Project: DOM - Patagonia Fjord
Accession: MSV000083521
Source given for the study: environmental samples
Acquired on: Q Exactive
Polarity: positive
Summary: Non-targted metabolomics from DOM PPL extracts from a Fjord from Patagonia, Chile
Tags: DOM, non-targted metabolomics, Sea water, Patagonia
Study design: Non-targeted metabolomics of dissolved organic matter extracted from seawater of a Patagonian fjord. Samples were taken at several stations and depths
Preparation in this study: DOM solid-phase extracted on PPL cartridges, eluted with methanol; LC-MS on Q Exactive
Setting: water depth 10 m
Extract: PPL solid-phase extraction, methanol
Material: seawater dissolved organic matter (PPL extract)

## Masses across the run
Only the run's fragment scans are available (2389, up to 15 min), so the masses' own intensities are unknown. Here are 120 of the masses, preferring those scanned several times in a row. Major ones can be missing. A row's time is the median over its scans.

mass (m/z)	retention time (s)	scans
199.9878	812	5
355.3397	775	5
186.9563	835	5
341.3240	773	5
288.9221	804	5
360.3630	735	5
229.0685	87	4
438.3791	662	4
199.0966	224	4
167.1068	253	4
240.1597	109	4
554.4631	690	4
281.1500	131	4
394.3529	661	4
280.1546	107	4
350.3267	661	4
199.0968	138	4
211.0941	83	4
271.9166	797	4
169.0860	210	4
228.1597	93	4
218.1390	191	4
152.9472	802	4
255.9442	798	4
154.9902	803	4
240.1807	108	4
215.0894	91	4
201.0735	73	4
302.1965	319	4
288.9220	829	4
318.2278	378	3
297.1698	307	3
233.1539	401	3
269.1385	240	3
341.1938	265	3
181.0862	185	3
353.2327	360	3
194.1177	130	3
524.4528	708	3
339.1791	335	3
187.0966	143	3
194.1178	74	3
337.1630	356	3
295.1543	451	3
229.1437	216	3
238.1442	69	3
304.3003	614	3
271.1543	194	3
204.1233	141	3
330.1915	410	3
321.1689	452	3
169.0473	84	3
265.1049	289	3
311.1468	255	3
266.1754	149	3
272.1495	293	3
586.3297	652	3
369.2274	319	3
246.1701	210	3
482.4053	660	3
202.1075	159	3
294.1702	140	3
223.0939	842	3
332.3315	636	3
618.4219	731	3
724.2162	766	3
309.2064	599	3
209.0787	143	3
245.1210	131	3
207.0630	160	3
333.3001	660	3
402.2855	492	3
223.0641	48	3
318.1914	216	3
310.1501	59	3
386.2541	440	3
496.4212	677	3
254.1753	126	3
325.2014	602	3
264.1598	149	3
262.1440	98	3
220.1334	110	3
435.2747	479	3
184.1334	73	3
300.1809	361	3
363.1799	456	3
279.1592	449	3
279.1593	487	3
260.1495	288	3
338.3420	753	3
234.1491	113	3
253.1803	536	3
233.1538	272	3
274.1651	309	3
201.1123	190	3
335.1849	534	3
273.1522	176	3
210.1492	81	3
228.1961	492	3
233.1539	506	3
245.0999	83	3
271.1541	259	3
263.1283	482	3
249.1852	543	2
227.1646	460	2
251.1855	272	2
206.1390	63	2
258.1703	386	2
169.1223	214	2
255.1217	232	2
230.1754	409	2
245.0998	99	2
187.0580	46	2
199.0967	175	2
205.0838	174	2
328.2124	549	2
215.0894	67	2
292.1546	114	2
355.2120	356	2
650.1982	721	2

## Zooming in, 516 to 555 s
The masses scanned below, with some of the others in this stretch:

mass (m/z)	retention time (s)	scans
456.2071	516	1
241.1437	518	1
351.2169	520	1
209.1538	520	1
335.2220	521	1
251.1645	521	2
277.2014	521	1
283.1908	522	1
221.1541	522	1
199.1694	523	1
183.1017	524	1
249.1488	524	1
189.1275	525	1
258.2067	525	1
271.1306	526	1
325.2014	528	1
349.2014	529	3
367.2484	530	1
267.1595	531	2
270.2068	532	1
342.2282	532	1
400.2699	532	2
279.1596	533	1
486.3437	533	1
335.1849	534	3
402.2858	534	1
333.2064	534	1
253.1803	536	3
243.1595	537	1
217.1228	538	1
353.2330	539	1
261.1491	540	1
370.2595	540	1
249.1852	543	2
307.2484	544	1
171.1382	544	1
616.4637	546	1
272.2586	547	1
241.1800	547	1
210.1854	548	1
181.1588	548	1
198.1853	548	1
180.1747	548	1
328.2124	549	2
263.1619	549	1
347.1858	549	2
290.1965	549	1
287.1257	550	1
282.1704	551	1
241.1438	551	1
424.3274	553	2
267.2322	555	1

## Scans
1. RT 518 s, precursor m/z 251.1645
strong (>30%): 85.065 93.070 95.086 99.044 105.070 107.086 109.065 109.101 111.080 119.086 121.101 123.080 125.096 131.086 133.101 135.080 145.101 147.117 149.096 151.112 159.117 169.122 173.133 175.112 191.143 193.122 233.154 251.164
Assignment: The ion is C15H23O3+.
Assigned peaks: m/z 85.065 C5H9O+; m/z 93.070 C7H9+; m/z 95.086 C7H11+; m/z 99.044 C5H7O2+; m/z 105.070 C8H9+; m/z 107.086 C8H11+; m/z 109.065 C7H9O+; m/z 109.101 C8H13+; m/z 111.080 C7H11O+; m/z 119.086 C9H11+; m/z 131.086 C10H11+; m/z 145.101 C11H13+; m/z 147.117 C11H15+; m/z 151.112 C10H15O+; m/z 159.117 C12H15+ (loss of C3H8O3); m/z 169.122 C10H17O2+ (loss of C5H6O); m/z 173.133 C13H17+ (loss of C2H6O3); m/z 175.112 C12H15O+ (loss of C3H8O2); m/z 191.143 C13H19O+ (loss of C2H4O2); m/z 193.122 C12H17O2+ (loss of C3H6O); m/z 233.154 C15H21O2+ (loss of H2O); m/z 251.164 C15H23O3+ precursor

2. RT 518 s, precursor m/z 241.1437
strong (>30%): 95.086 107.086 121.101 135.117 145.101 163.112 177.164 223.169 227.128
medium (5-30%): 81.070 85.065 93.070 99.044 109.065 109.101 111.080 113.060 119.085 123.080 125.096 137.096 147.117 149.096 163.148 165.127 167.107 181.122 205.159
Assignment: C13H21O4+; most likely C13H20O4 as [M+H]+. No structure assigned.
Assigned peaks: m/z 81.070 C6H9+; m/z 85.065 C5H9O+; m/z 93.070 C7H9+; m/z 95.086 C7H11+; m/z 99.044 C5H7O2+; m/z 107.086 C8H11+; m/z 109.065 C7H9O+; m/z 109.101 C8H13+; m/z 111.080 C7H11O+; m/z 113.060 C6H9O2+; m/z 119.085 C9H11+; m/z 135.117 C10H15+; m/z 137.096 C9H13O+; m/z 145.101 C11H13+; m/z 147.117 C11H15+ (loss of C2H6O4); m/z 163.112 C11H15O+ (loss of C2H6O3); m/z 163.148 C12H19+ (loss of CH2O4); m/z 165.127 C11H17O+ (loss of C2H4O3); m/z 167.107 C10H15O2+ (loss of C3H6O2); m/z 181.122 C11H17O2+ (loss of C2H4O2); m/z 227.128 C12H19O4+ (loss of CH2)

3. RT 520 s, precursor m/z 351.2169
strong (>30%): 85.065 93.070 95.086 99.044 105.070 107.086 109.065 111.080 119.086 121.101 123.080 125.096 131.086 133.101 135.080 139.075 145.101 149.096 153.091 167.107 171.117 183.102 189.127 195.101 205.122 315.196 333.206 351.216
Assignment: The ion is C20H31O5+.
Assigned peaks: m/z 85.065 C5H9O+; m/z 93.070 C7H9+; m/z 95.086 C7H11+; m/z 99.044 C5H7O2+; m/z 105.070 C8H9+; m/z 107.086 C8H11+; m/z 109.065 C7H9O+; m/z 111.080 C7H11O+; m/z 119.086 C9H11+; m/z 131.086 C10H11+; m/z 139.075 C8H11O2+; m/z 145.101 C11H13+; m/z 153.091 C9H13O2+; m/z 167.107 C10H15O2+; m/z 171.117 C13H15+; m/z 183.102 C10H15O3+; m/z 189.127 C13H17O+; m/z 195.101 C11H15O3+; m/z 205.122 C13H17O2+; m/z 315.196 C20H27O3+ (loss of 2 H2O); m/z 333.206 C20H29O4+ (loss of H2O); m/z 351.216 C20H31O5+ precursor

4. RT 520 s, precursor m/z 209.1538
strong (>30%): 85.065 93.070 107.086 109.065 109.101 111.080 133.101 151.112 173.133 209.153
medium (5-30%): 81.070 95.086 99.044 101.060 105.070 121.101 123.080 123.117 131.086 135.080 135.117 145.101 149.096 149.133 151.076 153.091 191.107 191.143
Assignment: The ion is C13H21O2+.
Assigned peaks: m/z 81.070 C6H9+; m/z 85.065 C5H9O+; m/z 93.070 C7H9+; m/z 95.086 C7H11+; m/z 99.044 C5H7O2+; m/z 101.060 C5H9O2+; m/z 105.070 C8H9+; m/z 107.086 C8H11+; m/z 109.065 C7H9O+; m/z 109.101 C8H13+; m/z 111.080 C7H11O+ (loss of C6H10O); m/z 123.117 C9H15+ (loss of C4H6O2); m/z 131.086 C10H11+; m/z 135.117 C10H15+ (loss of C3H6O2); m/z 145.101 C11H13+; m/z 149.133 C11H17+ (loss of C2H4O2); m/z 151.076 C9H11O2+ (loss of C4H10); m/z 151.112 C10H15O+ (loss of C3H6O); m/z 153.091 C9H13O2+ (loss of C4H8); m/z 173.133 C13H17+ (loss of 2 H2O); m/z 191.143 C13H19O+ (loss of H2O); m/z 209.153 C13H21O2+ precursor

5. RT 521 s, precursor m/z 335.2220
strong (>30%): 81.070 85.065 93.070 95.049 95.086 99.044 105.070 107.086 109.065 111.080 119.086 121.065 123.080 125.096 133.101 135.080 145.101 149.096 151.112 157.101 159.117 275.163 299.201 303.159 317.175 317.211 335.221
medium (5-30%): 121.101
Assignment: The ion is C20H31O4+.
Assigned peaks: m/z 81.070 C6H9+; m/z 85.065 C5H9O+; m/z 93.070 C7H9+; m/z 95.049 C6H7O+; m/z 95.086 C7H11+; m/z 99.044 C5H7O2+; m/z 105.070 C8H9+; m/z 107.086 C8H11+; m/z 109.065 C7H9O+; m/z 111.080 C7H11O+; m/z 119.086 C9H11+; m/z 121.065 C8H9O+; m/z 145.101 C11H13+; m/z 151.112 C10H15O+; m/z 157.101 C12H13+; m/z 159.117 C12H15+; m/z 299.201 C20H27O2+ (loss of 2 H2O); m/z 317.211 C20H29O3+ (loss of H2O); m/z 335.221 C20H31O4+ precursor

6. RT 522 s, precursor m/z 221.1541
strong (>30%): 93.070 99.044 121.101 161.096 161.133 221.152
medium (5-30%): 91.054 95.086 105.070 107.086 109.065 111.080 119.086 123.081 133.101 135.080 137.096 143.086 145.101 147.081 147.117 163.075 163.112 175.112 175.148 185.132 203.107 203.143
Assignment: The ion is C14H21O2+.
Assigned peaks: m/z 91.054 C7H7+; m/z 93.070 C7H9+; m/z 95.086 C7H11+; m/z 99.044 C5H7O2+; m/z 105.070 C8H9+; m/z 107.086 C8H11+; m/z 109.065 C7H9O+; m/z 111.080 C7H11O+; m/z 119.086 C9H11+; m/z 137.096 C9H13O+ (loss of C5H8O); m/z 143.086 C11H11+; m/z 145.101 C11H13+ (loss of C3H8O2); m/z 147.081 C10H11O+ (loss of C4H10O); m/z 147.117 C11H15+ (loss of C3H6O2); m/z 161.096 C11H13O+ (loss of C3H8O); m/z 161.133 C12H17+ (loss of C2H4O2); m/z 163.075 C10H11O2+ (loss of C4H10); m/z 163.112 C11H15O+ (loss of C3H6O); m/z 175.112 C12H15O+ (loss of C2H6O); m/z 175.148 C13H19+ (loss of CH2O2); m/z 185.132 C14H17+ (loss of 2 H2O); m/z 203.143 C14H19O+ (loss of H2O); m/z 221.152 C14H21O2+ precursor

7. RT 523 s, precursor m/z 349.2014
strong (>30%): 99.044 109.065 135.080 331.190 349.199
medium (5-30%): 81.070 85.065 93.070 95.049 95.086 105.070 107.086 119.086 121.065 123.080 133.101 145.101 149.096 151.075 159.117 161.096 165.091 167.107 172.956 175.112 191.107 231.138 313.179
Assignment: The ion is C20H29O5+.
Assigned peaks: m/z 81.070 C6H9+; m/z 85.065 C5H9O+; m/z 93.070 C7H9+; m/z 95.049 C6H7O+; m/z 95.086 C7H11+; m/z 99.044 C5H7O2+; m/z 105.070 C8H9+; m/z 107.086 C8H11+; m/z 109.065 C7H9O+; m/z 119.086 C9H11+; m/z 121.065 C8H9O+; m/z 145.101 C11H13+; m/z 151.075 C9H11O2+; m/z 159.117 C12H15+; m/z 161.096 C11H13O+; m/z 165.091 C10H13O2+; m/z 167.107 C10H15O2+; m/z 175.112 C12H15O+; m/z 191.107 C12H15O2+; m/z 231.138 C15H19O2+; m/z 313.179 C20H25O3+ (loss of 2 H2O); m/z 331.190 C20H27O4+ (loss of H2O); m/z 349.199 C20H29O5+ precursor

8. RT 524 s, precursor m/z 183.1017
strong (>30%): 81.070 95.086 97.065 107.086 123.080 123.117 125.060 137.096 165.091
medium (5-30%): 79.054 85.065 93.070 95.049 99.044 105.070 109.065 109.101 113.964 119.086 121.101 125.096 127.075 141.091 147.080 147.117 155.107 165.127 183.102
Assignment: The ion is C10H15O3+.
Assigned peaks: m/z 79.054 C6H7+; m/z 81.070 C6H9+; m/z 85.065 C5H9O+ (loss of C5H6O2); m/z 93.070 C7H9+ (loss of C3H6O3); m/z 95.049 C6H7O+ (loss of C4H8O2); m/z 95.086 C7H11+ (loss of C3H4O3); m/z 97.065 C6H9O+ (loss of C4H6O2); m/z 99.044 C5H7O2+ (loss of C5H8O); m/z 105.070 C8H9+ (loss of C2H6O3); m/z 107.086 C8H11+ (loss of C2H4O3); m/z 109.065 C7H9O+ (loss of C3H6O2); m/z 109.101 C8H13+ (loss of C2H2O3); m/z 119.086 C9H11+ (loss of CH2O2 + H2O); m/z 125.060 C7H9O2+ (loss of C3H6O); m/z 127.075 C7H11O2+ (loss of C3H4O); m/z 137.096 C9H13O+ (loss of CH2O2); m/z 141.091 C8H13O2+ (loss of C2H2O); m/z 147.080 C10H11O+ (loss of 2 H2O); m/z 155.107 C9H15O2+ (loss of CO); m/z 165.091 C10H13O2+ (loss of H2O); m/z 183.102 C10H15O3+ precursor

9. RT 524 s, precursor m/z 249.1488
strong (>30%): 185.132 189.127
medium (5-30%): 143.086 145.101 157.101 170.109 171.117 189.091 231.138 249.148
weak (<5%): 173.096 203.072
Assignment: The ion is C15H21O3+.
Assigned peaks: m/z 143.086 C11H11+; m/z 145.101 C11H13+; m/z 157.101 C12H13+ (loss of C3H8O3); m/z 171.117 C13H15+ (loss of C2H6O3); m/z 173.096 C12H13O+ (loss of C3H8O2); m/z 185.132 C14H17+ (loss of CH2O2 + H2O); m/z 189.091 C12H13O2+ (loss of C3H8O); m/z 189.127 C13H17O+ (loss of C2H4O2); m/z 231.138 C15H19O2+ (loss of H2O); m/z 249.148 C15H21O3+ precursor

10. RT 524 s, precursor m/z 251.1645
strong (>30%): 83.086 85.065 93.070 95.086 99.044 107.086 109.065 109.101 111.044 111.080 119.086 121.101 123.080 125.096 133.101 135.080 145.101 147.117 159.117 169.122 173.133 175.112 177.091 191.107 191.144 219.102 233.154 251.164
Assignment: The ion is C15H23O3+.
Assigned peaks: m/z 83.086 C6H11+; m/z 85.065 C5H9O+; m/z 93.070 C7H9+; m/z 95.086 C7H11+; m/z 99.044 C5H7O2+; m/z 107.086 C8H11+; m/z 109.065 C7H9O+; m/z 109.101 C8H13+; m/z 111.044 C6H7O2+; m/z 111.080 C7H11O+; m/z 119.086 C9H11+; m/z 145.101 C11H13+; m/z 147.117 C11H15+; m/z 159.117 C12H15+ (loss of C3H8O3); m/z 169.122 C10H17O2+ (loss of C5H6O); m/z 173.133 C13H17+ (loss of C2H6O3); m/z 175.112 C12H15O+ (loss of C3H8O2); m/z 177.091 C11H13O2+ (loss of C4H10O); m/z 191.107 C12H15O2+ (loss of C3H8O); m/z 191.144 C13H19O+ (loss of C2H4O2); m/z 233.154 C15H21O2+ (loss of H2O); m/z 251.164 C15H23O3+ precursor

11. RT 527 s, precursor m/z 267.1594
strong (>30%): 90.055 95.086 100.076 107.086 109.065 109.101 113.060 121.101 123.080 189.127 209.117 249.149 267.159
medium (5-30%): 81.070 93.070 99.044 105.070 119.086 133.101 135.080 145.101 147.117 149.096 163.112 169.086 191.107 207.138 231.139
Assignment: The ion is C15H23O4+.
Assigned peaks: m/z 81.070 C6H9+; m/z 93.070 C7H9+; m/z 95.086 C7H11+; m/z 99.044 C5H7O2+; m/z 105.070 C8H9+; m/z 107.086 C8H11+; m/z 109.065 C7H9O+; m/z 109.101 C8H13+; m/z 113.060 C6H9O2+; m/z 119.086 C9H11+; m/z 145.101 C11H13+; m/z 147.117 C11H15+; m/z 163.112 C11H15O+; m/z 169.086 C9H13O3+ (loss of C6H10O); m/z 189.127 C13H17O+ (loss of C2H6O3); m/z 191.107 C12H15O2+ (loss of C3H8O2); m/z 207.138 C13H19O2+ (loss of C2H4O2); m/z 209.117 C12H17O3+ (loss of C3H6O); m/z 231.139 C15H19O2+ (loss of 2 H2O); m/z 249.149 C15H21O3+ (loss of H2O); m/z 267.159 C15H23O4+ precursor
Structure candidates, most likely first: Dihydroartemisinin, CC1CCC2C(C)C(O)OC3OC4(C)CCC1C32OO4 as [M+H-H2O]+: 0.44; CC1CCC2C(C)C(O)OC3OCC4(C)CC1C32OO4 as [M+H-H2O]+: 0.12; COC1OC2OC3(C)CCC4CCCC(C1C)C42OO3 as [M+H-H2O]+: 0.09; CC1=COC2OC3(C)CCC4C(C)CCC1C24OO3 as [M+H]+: 0.08; COC1CC2CCC(C)C3CCC4(C)OOC23C(O1)O4 as [M+H-H2O]+: 0.05; not listed: 0.22

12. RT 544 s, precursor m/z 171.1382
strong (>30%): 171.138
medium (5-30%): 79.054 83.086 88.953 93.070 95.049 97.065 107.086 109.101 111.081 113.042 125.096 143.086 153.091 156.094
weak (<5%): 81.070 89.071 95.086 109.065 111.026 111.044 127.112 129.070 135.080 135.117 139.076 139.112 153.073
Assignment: The ion is C10H19O2+. Possibly formed in the source.
Assigned peaks: m/z 79.054 C6H7+; m/z 81.070 C6H9+ (loss of C4H10O2); m/z 83.086 C6H11+ (loss of C4H8O2); m/z 93.070 C7H9+; m/z 95.086 C7H11+ (loss of C3H8O2); m/z 97.065 C6H9O+ (loss of C4H10O); m/z 107.086 C8H11+; m/z 109.065 C7H9O+; m/z 109.101 C8H13+ (loss of C2H6O2); m/z 111.081 C7H11O+ (loss of C3H8O); m/z 127.112 C8H15O+ (loss of C2H4O); m/z 135.117 C10H15+ (loss of 2 H2O); m/z 139.112 C9H15O+ (loss of CH4O); m/z 171.138 C10H19O2+ precursor

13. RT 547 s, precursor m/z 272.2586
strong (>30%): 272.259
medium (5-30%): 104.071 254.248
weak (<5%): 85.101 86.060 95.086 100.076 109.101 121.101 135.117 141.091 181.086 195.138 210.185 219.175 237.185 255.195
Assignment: C16H34NO2+; most likely C16H33NO2 as [M+H]+. No structure assigned.
Assigned peaks: m/z 85.101 C6H13+; m/z 86.060 C4H8NO+; m/z 95.086 C7H11+; m/z 100.076 C5H10NO+; m/z 104.071 C4H10NO2+; m/z 109.101 C8H13+; m/z 135.117 C10H15+; m/z 141.091 C8H13O2+; m/z 210.185 C13H24NO+; m/z 254.248 C16H32NO+ (loss of H2O); m/z 272.259 C16H34NO2+ precursor

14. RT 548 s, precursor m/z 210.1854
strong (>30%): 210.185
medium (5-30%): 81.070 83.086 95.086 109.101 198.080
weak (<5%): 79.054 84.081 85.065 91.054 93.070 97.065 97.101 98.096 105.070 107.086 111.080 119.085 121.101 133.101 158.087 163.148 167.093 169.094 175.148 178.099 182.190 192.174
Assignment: The ion is C13H24NO+.
Assigned peaks: m/z 79.054 C6H7+; m/z 81.070 C6H9+; m/z 83.086 C6H11+; m/z 84.081 C5H10N+; m/z 85.065 C5H9O+; m/z 91.054 C7H7+; m/z 93.070 C7H9+; m/z 95.086 C7H11+; m/z 97.065 C6H9O+; m/z 97.101 C7H13+; m/z 98.096 C6H12N+; m/z 105.070 C8H9+; m/z 107.086 C8H11+; m/z 109.101 C8H13+; m/z 111.080 C7H11O+ (loss of C6H13N); m/z 163.148 C12H19+ (loss of CH5NO); m/z 175.148 C13H19+ (loss of H2O + NH3); m/z 182.190 C12H24N+ (loss of CO); m/z 192.174 C13H22N+ (loss of H2O); m/z 210.185 C13H24NO+ precursor

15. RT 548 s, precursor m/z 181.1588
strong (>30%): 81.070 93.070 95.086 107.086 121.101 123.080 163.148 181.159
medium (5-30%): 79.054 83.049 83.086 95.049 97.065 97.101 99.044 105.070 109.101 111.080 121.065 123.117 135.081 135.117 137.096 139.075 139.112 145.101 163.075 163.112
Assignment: The ion is C12H21O+.
Assigned peaks: m/z 79.054 C6H7+; m/z 81.070 C6H9+; m/z 83.049 C5H7O+ (loss of C7H14); m/z 83.086 C6H11+ (loss of C6H10O); m/z 93.070 C7H9+ (loss of C5H12O); m/z 95.049 C6H7O+ (loss of C6H14); m/z 95.086 C7H11+ (loss of C5H10O); m/z 97.065 C6H9O+ (loss of C6H12); m/z 97.101 C7H13+ (loss of C5H8O); m/z 107.086 C8H11+ (loss of C4H10O); m/z 109.101 C8H13+ (loss of C4H8O); m/z 111.080 C7H11O+ (loss of C5H10); m/z 123.117 C9H15+ (loss of C3H6O); m/z 135.117 C10H15+ (loss of C2H6O); m/z 137.096 C9H13O+ (loss of C3H8); m/z 139.112 C9H15O+ (loss of C3H6); m/z 163.148 C12H19+ (loss of H2O); m/z 181.159 C12H21O+ precursor

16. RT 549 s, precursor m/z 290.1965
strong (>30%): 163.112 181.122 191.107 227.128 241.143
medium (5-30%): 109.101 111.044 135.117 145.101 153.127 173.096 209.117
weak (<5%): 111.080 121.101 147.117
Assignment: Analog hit: 4-Oxododecanedioic acid | O=C(O)CCCCCCCC(=O)CCC(=O)O | [M+NH4]+ | delta +28.0313 | +C2H4. 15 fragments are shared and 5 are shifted. Ion C14H28NO5+, neutral C14H24O5. The link is tentative.
Assigned peaks: m/z 109.101 C8H13+; m/z 111.044 C6H7O2+; m/z 111.080 C7H11O+; m/z 135.117 C10H15+; m/z 145.101 C11H13+; m/z 147.117 C11H15+; m/z 153.127 C10H17O+; m/z 163.112 C11H15O+; m/z 173.096 C12H13O+; m/z 181.122 C11H17O2+; m/z 191.107 C12H15O2+; m/z 209.117 C12H17O3+; m/z 227.128 C12H19O4+

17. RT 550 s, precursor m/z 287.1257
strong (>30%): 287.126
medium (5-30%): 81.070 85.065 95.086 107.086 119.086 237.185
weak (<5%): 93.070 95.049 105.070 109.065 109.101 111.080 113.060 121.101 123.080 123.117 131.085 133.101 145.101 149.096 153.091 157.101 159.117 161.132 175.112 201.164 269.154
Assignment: C15H20NaO4+; most likely C15H20O4 as [M+Na]+. No structure assigned.
Assigned peaks: m/z 81.070 C6H9+; m/z 85.065 C5H9O+; m/z 93.070 C7H9+; m/z 95.049 C6H7O+; m/z 95.086 C7H11+; m/z 105.070 C8H9+; m/z 107.086 C8H11+; m/z 109.065 C7H9O+; m/z 109.101 C8H13+; m/z 111.080 C7H11O+; m/z 113.060 C6H9O2+; m/z 119.086 C9H11+; m/z 123.117 C9H15+; m/z 131.085 C10H11+; m/z 145.101 C11H13+; m/z 153.091 C9H13O2+; m/z 157.101 C12H13+; m/z 159.117 C12H15+; m/z 161.132 C12H17+; m/z 175.112 C12H15O+; m/z 287.126 C15H20NaO4+ precursor

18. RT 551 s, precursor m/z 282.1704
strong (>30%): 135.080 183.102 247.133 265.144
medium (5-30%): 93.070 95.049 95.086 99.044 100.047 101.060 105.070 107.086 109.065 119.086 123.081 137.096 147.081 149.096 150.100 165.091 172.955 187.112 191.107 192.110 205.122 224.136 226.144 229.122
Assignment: Elutes with scan 17, and together they fit one molecule, C15H20O4, as [M+Na]+ there and [M+NH4]+ here. That would make the ion C15H24NO4+.
Assigned peaks: m/z 93.070 C7H9+; m/z 95.049 C6H7O+; m/z 95.086 C7H11+; m/z 99.044 C5H7O2+; m/z 101.060 C5H9O2+; m/z 105.070 C8H9+; m/z 107.086 C8H11+; m/z 109.065 C7H9O+; m/z 119.086 C9H11+; m/z 137.096 C9H13O+; m/z 147.081 C10H11O+; m/z 165.091 C10H13O2+; m/z 183.102 C10H15O3+ (loss of C5H9NO); m/z 187.112 C13H15O+; m/z 191.107 C12H15O2+ (loss of C3H9NO2); m/z 205.122 C13H17O2+ (loss of C2H7NO2); m/z 226.144 C12H20NO3+ (loss of C3H4O); m/z 229.122 C15H17O2+ (loss of 2 H2O + NH3); m/z 247.133 C15H19O3+ (loss of H2O + NH3); m/z 265.144 C15H21O4+ (loss of NH3)

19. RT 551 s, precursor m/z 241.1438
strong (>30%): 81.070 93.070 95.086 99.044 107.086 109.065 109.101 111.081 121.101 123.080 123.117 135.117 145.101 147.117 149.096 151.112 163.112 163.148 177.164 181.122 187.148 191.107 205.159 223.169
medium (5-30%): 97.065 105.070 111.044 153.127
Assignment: The ion is C13H21O4+. A better scan would help confirm this.
Assigned peaks: m/z 81.070 C6H9+; m/z 93.070 C7H9+; m/z 95.086 C7H11+; m/z 97.065 C6H9O+; m/z 99.044 C5H7O2+; m/z 105.070 C8H9+; m/z 107.086 C8H11+; m/z 109.065 C7H9O+; m/z 109.101 C8H13+; m/z 111.044 C6H7O2+; m/z 111.081 C7H11O+; m/z 123.117 C9H15+; m/z 135.117 C10H15+; m/z 145.101 C11H13+; m/z 147.117 C11H15+ (loss of C2H6O4); m/z 151.112 C10H15O+ (loss of C3H6O3); m/z 153.127 C10H17O+ (loss of C3H4O3); m/z 163.112 C11H15O+ (loss of C2H6O3); m/z 163.148 C12H19+ (loss of CH2O4); m/z 181.122 C11H17O2+ (loss of C2H4O2); m/z 191.107 C12H15O2+
Structure candidates for C13H20O4 [M+H]+, most likely first: methyl 7-(3-hydroxy-5-oxocyclopenten-1-yl)heptanoate, COC(=O)CCCCCCC1=CC(O)CC1=O: 0.08; methyl 7-(2,5-dioxocyclopentyl)heptanoate, COC(=O)CCCCCCC1C(=O)CCC1=O: 0.08; methyl 7-(2-methyl-5-oxo-2H-furan-4-yl)heptanoate, COC(=O)CCCCCCC1=CC(C)OC1=O: 0.03; methyl 7-(4-hydroxy-5-oxocyclopenten-1-yl)heptanoate, COC(=O)CCCCCCC1=CCC(O)C1=O: 0.03; not listed: 0.78

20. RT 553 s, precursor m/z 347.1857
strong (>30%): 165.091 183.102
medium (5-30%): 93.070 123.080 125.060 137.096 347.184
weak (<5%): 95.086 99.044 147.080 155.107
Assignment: The ion is C20H27O5+.
Assigned peaks: m/z 93.070 C7H9+; m/z 95.086 C7H11+; m/z 99.044 C5H7O2+; m/z 125.060 C7H9O2+; m/z 137.096 C9H13O+; m/z 147.080 C10H11O+; m/z 155.107 C9H15O2+; m/z 165.091 C10H13O2+; m/z 183.102 C10H15O3+; m/z 347.184 C20H27O5+ precursor

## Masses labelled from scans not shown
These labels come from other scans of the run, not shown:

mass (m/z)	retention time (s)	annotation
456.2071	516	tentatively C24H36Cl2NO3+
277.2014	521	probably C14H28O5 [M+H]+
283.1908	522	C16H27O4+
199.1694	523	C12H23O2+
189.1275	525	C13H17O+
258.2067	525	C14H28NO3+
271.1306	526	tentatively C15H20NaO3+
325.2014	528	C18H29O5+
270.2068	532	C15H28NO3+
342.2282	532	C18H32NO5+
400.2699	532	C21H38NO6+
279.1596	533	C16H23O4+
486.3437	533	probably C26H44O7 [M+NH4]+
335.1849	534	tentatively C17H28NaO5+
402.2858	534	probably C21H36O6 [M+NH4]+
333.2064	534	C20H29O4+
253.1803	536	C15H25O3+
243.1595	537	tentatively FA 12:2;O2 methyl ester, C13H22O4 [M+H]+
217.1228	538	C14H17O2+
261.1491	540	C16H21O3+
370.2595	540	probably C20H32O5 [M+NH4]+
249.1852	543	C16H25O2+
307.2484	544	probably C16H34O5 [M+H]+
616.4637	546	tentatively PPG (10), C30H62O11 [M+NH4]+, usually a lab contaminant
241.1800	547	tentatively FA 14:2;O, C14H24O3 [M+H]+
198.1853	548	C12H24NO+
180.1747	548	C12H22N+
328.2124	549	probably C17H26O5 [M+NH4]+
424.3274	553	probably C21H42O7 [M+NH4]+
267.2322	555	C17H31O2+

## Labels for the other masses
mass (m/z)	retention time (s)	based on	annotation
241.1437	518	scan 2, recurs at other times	probably C13H20O4 [M+H]+ (perhaps background, or a peak's tail)
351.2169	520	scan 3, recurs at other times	C20H31O5+ (perhaps background, or a peak's tail)
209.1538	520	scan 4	C13H21O2+
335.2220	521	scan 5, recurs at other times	C20H31O4+ (perhaps background, or a peak's tail)
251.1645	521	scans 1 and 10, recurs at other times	C15H23O3+ (perhaps background, or a peak's tail)
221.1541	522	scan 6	C14H21O2+
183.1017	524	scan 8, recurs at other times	C10H15O3+ (perhaps background, or a peak's tail)
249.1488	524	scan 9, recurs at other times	C15H21O3+ (perhaps background, or a peak's tail)
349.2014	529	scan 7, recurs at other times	C20H29O5+ (perhaps background, or a peak's tail)
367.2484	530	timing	probably [M+H-H2O]+ of the molecule that gives 402.2858 (C21H36O6)
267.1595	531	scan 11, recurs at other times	C15H23O4+ (perhaps background, or a peak's tail)
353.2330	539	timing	probably [M+H]+ of the molecule that gives 370.2595 (C20H32O5)
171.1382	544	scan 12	C10H19O2+
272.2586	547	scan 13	probably C16H33NO2 [M+H]+
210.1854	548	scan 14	C13H24NO+
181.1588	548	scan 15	C12H21O+
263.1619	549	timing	probably [M+Na]+ of the molecule that gives 241.1800 (tentatively FA 14:2;O)
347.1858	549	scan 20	C20H27O5+
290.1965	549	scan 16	probably C14H24O5 [M+NH4]+
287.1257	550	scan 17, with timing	probably [M+Na]+ of the molecule that gives 282.1704 (C15H20O4)
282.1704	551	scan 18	probably C15H20O4 [M+NH4]+
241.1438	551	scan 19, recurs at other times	probably C13H21O4+ (perhaps background, or a peak's tail)

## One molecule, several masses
- At 534 s, 2 masses probably come from one molecule, C21H36O6: 402.2858 [M+NH4]+ and 367.2484 [M+H-H2O]+.
- At 540 s, 2 masses probably come from one molecule, C20H32O5: 370.2595 [M+NH4]+ and 353.2330 [M+H]+.
- At 547 s, 2 masses probably come from one molecule, tentatively FA 14:2;O (C14H24O3): 241.1800 [M+H]+ and 263.1619 [M+Na]+.
- At 551 s, 2 masses probably come from one molecule, C15H20O4: 282.1704 [M+NH4]+ and 287.1257 [M+Na]+.